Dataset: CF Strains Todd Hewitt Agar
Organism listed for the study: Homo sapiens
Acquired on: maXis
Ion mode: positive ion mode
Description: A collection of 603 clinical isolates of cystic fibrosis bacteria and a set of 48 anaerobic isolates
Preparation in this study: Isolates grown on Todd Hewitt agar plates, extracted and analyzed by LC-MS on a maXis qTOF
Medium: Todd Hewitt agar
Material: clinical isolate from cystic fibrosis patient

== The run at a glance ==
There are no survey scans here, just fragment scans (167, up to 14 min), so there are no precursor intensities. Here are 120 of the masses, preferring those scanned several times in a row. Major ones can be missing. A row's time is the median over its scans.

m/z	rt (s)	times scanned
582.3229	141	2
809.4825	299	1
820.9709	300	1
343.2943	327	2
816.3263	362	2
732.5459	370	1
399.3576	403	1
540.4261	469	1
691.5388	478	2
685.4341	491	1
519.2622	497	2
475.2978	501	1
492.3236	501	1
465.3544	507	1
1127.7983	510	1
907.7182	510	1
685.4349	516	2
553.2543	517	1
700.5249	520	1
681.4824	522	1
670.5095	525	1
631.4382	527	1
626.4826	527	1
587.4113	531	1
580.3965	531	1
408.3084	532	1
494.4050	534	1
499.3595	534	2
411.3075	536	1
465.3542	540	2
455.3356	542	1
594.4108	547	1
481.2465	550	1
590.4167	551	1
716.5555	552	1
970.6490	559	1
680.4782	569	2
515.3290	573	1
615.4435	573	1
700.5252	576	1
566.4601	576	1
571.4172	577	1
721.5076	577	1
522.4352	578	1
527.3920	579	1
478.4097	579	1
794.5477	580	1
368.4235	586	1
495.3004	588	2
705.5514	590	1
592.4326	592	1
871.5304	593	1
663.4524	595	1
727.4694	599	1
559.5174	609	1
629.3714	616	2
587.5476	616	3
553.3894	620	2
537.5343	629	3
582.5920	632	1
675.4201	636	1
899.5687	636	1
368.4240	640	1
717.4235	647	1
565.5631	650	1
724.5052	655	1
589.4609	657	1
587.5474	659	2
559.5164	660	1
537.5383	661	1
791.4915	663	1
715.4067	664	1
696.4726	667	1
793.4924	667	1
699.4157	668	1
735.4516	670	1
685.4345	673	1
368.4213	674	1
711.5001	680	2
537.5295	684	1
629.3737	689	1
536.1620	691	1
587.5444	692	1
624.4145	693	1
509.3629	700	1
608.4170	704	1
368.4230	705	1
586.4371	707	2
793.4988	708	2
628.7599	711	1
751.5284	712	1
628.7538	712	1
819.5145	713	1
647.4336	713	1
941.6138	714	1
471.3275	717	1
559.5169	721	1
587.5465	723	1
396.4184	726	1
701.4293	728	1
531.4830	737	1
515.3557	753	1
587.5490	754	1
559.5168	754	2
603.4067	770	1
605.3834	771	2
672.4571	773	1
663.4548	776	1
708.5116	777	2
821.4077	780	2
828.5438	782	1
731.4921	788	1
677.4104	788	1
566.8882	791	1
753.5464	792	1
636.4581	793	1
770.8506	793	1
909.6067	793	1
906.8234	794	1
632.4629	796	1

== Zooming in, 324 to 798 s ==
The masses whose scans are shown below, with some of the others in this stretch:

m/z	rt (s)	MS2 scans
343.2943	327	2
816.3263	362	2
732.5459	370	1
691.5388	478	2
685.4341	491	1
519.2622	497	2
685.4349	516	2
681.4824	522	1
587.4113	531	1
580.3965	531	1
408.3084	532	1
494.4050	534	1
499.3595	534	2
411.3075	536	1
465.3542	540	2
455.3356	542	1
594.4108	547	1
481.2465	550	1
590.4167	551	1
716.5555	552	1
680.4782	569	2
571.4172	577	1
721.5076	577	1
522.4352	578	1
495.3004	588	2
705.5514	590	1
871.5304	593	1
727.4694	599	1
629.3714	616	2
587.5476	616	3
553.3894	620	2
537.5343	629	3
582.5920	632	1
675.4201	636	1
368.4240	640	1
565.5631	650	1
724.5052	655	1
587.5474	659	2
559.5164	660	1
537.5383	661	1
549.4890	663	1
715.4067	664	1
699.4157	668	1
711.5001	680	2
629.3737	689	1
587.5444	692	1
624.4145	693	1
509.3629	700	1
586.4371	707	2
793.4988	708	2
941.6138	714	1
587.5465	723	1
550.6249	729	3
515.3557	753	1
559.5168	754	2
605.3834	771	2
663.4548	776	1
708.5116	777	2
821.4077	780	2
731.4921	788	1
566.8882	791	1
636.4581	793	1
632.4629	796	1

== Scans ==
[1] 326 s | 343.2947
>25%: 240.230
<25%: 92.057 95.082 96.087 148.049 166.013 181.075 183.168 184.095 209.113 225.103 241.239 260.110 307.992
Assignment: Composition C19H39N2O3+; not identified further.

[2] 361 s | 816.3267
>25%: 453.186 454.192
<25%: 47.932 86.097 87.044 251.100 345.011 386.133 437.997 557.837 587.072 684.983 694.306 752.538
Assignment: Small ions: 87.044 C4H7O2+, 86.097 C5H12N+.

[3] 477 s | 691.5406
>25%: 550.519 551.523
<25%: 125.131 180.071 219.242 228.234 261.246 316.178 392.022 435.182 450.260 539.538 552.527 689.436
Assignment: Mass differences fit C2H8NO4P to 550.519. Small ions: 125.131 C9H17+.

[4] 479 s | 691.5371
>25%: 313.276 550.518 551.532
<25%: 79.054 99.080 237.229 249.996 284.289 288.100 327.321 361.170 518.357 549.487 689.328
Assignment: Tentative formulas, best first: C37H76N2O7P+ 0.12. Mass differences fit C2H8NO4P to 550.518. Small ions: 79.054 C6H7+.

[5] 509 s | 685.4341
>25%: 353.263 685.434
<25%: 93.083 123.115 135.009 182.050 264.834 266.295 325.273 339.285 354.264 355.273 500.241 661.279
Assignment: Best ion formula, uncertain: C42H63NaO4P+. This ion alone may not settle the call.

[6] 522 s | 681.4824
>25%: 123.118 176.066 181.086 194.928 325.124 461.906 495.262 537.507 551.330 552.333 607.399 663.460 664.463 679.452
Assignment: Best ion formula, uncertain: C42H67NO4P+. What was isolated is the M+1 isotope of that ion.

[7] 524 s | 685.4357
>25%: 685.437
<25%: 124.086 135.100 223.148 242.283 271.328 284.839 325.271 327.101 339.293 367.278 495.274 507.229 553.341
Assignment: Composition C42H63NaO4P+; not identified further. This ion alone may not settle the call.

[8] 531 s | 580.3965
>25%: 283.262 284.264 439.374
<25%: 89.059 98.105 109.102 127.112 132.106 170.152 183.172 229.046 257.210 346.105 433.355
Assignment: PE 24:0, C29H58NO8P, [M+H]+; phosphatidylethanolamine by its class-specific fragments. Sum composition; the individual chains are not resolved.
Annotated peaks: m/z 109.102 C8H13+ | m/z 127.112 C8H15O+ | m/z 183.172 C12H23O+ | m/z 229.046 C6H14O7P+ | m/z 257.210 C15H29O3+ | m/z 283.262 C18H35O2+ | m/z 439.374 C27H51O4+

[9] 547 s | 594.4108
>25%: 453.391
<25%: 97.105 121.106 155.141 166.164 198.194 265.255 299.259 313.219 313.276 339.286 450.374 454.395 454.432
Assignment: Lipid: PE 25:0 (C30H60NO8P, [M+H]+). Only the total of carbons and double bonds is known.
Annotated peaks: m/z 339.286 C21H39O3+ | m/z 453.391 C28H53O4+

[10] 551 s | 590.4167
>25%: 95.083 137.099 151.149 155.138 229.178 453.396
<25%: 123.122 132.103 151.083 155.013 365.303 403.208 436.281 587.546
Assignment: Best ion formula, uncertain: C31H61NO7P+.

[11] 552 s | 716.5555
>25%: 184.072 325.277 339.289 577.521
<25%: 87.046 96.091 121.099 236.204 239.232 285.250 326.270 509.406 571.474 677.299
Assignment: Level 3: PC O-32:2 | C40H78NO7P | [M+H]+.
Annotated peaks: m/z 184.072 C5H15NO4P+ | m/z 326.270 C19H36NO3+ | m/z 339.289 C21H39O3+ | m/z 571.474 C37H63O4+ | m/z 577.521 C37H69O4+

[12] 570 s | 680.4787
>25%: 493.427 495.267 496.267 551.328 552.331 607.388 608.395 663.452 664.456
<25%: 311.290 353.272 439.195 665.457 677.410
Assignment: Best ion formula, uncertain: C42H67NO4P+. (p = 0.86). Class: Organic phosphoric acids and derivatives.
Annotated peaks: m/z 495.267 C30H40O4P+ | m/z 551.328 C34H48O4P+ | m/z 607.388 C38H56O4P+ loss of C4H11N | m/z 663.452 C42H64O4P+ loss of NH3

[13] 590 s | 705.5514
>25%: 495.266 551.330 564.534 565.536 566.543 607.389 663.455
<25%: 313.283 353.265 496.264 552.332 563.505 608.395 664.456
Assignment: Mass differences fit C2H8NO4P to 564.534.

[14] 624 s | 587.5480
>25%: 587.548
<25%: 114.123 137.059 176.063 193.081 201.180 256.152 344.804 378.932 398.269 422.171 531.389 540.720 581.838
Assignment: Best ion formula, uncertain: C36H72N2NaO2+. This ion alone may not settle the call.

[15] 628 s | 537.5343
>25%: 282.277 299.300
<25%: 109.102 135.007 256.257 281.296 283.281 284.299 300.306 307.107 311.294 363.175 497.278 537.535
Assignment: Best ion formula, uncertain: C34H69N2O2+. Much of the strong signal is not assigned to this ion.

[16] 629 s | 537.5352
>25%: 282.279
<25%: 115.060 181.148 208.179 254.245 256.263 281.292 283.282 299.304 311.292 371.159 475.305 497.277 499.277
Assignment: Ion C34H69N2O2+, likely [M+H]+ of C34H68N2O2; structure open. (p = 0.71).
Possible structures for C34H68N2O2 [M+H]+ (probability): N-[2-(hexadecanoylamino)ethyl]hexadecanamide, CCCCCCCCCCCCCCCC(=O)NCCNC(=O)CCCCCCCCCCCCCCC, p=29% | 2-hexyl-N-[2-(2-hexyldecanoylamino)ethyl]decanamide, CCCCCCCCC(CCCCCC)C(=O)NCCNC(=O)C(CCCCCC)CCCCCCCC, p=4% | other, p=67%
Annotated peaks: m/z 254.245 C16H32NO+ | m/z 256.263 C16H34NO+ | m/z 281.292 C18H37N2+ | m/z 282.279 C18H36NO+ | m/z 299.304 C18H39N2O+ | m/z 311.292 C20H39O2+

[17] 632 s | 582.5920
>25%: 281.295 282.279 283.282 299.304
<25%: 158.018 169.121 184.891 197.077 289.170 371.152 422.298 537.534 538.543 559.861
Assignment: Composition C36H76N3O2+; not identified further. This ion alone may not settle the call. (p = 0.94).
Annotated peaks: m/z 169.121 C10H17O2+ | m/z 281.295 C18H37N2+ | m/z 282.279 C18H36NO+ | m/z 299.304 C18H39N2O+ | m/z 537.534 C34H69N2O2+ loss of C2H7N

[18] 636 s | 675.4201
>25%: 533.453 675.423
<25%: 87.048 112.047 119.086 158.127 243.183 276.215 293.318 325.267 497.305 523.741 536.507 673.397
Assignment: Small ions: 158.127 C7H16N3O+, 119.086 C9H11+.

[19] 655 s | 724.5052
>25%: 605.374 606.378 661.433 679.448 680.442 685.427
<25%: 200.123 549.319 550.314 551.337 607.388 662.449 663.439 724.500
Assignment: Mass differences fit C2H7N to 679.448.

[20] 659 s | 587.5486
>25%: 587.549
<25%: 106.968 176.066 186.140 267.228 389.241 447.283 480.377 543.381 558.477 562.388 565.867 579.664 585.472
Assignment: Best ion formula, uncertain: C36H72N2NaO2+. This ion alone may not settle the call.

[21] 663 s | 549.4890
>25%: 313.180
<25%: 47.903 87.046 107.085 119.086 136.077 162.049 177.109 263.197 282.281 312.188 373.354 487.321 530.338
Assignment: Small ions: 119.086 C9H11+, 107.085 C8H11+.

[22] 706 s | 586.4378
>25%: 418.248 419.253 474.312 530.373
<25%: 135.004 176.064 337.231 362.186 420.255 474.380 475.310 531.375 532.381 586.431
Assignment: Best ion formula, uncertain: C38H56N3O2+. (p = 0.57).
Annotated peaks: m/z 362.186 C22H24N3O2+ | m/z 418.248 C26H32N3O2+ | m/z 474.312 C30H40N3O2+ | m/z 474.380 C32H48N3+ | m/z 530.373 C34H48N3O2+ loss of C4H8 | m/z 586.431 C38H56N3O2+ (precursor)

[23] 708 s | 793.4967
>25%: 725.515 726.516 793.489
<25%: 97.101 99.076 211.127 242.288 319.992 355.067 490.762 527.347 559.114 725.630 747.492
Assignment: Mass differences fit CH2O2 to 747.492. Small ions: 97.101 C7H13+.

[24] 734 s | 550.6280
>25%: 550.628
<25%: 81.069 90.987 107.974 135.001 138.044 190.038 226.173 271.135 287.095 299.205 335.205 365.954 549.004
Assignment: Best ion formula, uncertain: C38H80N+. Much of the strong signal is not assigned to this ion.

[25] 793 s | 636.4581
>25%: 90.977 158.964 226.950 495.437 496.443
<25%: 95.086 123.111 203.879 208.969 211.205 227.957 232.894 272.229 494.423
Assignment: Fragments are those of a phosphatidylethanolamine. Mass fits PE 28:0, C33H66NO8P, as [M+H]+.
Annotated peaks: m/z 95.086 C7H11+ | m/z 211.205 C14H27O+ | m/z 495.437 C31H59O4+

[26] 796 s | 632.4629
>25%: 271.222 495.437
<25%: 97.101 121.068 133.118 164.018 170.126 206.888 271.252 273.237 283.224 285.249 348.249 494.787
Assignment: Small ions: 97.101 C7H13+.

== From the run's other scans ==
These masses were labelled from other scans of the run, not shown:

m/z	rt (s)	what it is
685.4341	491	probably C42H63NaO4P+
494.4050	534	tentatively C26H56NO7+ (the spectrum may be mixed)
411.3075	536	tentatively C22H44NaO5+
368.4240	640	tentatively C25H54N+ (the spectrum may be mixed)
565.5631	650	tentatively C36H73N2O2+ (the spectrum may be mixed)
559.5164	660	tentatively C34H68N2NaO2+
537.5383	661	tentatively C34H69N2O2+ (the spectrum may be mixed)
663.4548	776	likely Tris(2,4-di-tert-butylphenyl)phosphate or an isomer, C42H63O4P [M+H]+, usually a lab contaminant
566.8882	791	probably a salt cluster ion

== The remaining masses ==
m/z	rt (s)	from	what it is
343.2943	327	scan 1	probably C19H39N2O3+
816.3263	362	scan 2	not assigned
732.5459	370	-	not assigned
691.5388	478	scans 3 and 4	not assigned
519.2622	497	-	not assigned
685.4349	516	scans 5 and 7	tentatively C42H63NaO4P+
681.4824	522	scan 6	perhaps an isotope peak of C42H67NO4P+
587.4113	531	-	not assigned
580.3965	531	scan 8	PE 24:0, C29H58NO8P [M+H]+
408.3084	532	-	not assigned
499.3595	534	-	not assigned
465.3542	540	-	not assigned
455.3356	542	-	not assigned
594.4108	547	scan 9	PE 25:0, C30H60NO8P [M+H]+
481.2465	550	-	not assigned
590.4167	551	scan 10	tentatively C31H61NO7P+
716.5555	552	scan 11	PC O-32:2, C40H78NO7P [M+H]+
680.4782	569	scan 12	tentatively C42H67NO4P+
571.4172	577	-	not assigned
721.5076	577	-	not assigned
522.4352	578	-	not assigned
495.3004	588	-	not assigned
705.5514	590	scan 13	not assigned
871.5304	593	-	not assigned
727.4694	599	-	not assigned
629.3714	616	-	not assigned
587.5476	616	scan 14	tentatively C36H72N2NaO2+
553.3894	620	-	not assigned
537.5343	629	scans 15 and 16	probably C34H68N2O2 [M+H]+
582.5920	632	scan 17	probably C36H76N3O2+
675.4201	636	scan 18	not assigned
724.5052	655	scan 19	not assigned
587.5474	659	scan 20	tentatively C36H72N2NaO2+
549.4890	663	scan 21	not assigned
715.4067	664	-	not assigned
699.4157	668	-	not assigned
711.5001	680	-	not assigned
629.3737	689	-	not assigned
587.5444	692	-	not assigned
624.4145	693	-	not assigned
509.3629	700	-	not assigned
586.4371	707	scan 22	tentatively C38H56N3O2+
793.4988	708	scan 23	not assigned
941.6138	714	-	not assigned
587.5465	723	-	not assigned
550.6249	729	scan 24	tentatively C38H80N+ (the spectrum may be mixed)
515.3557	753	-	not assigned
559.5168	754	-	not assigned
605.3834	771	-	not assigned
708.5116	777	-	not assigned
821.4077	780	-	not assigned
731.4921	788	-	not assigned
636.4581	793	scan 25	PE 28:0, C33H66NO8P [M+H]+
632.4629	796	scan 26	not assigned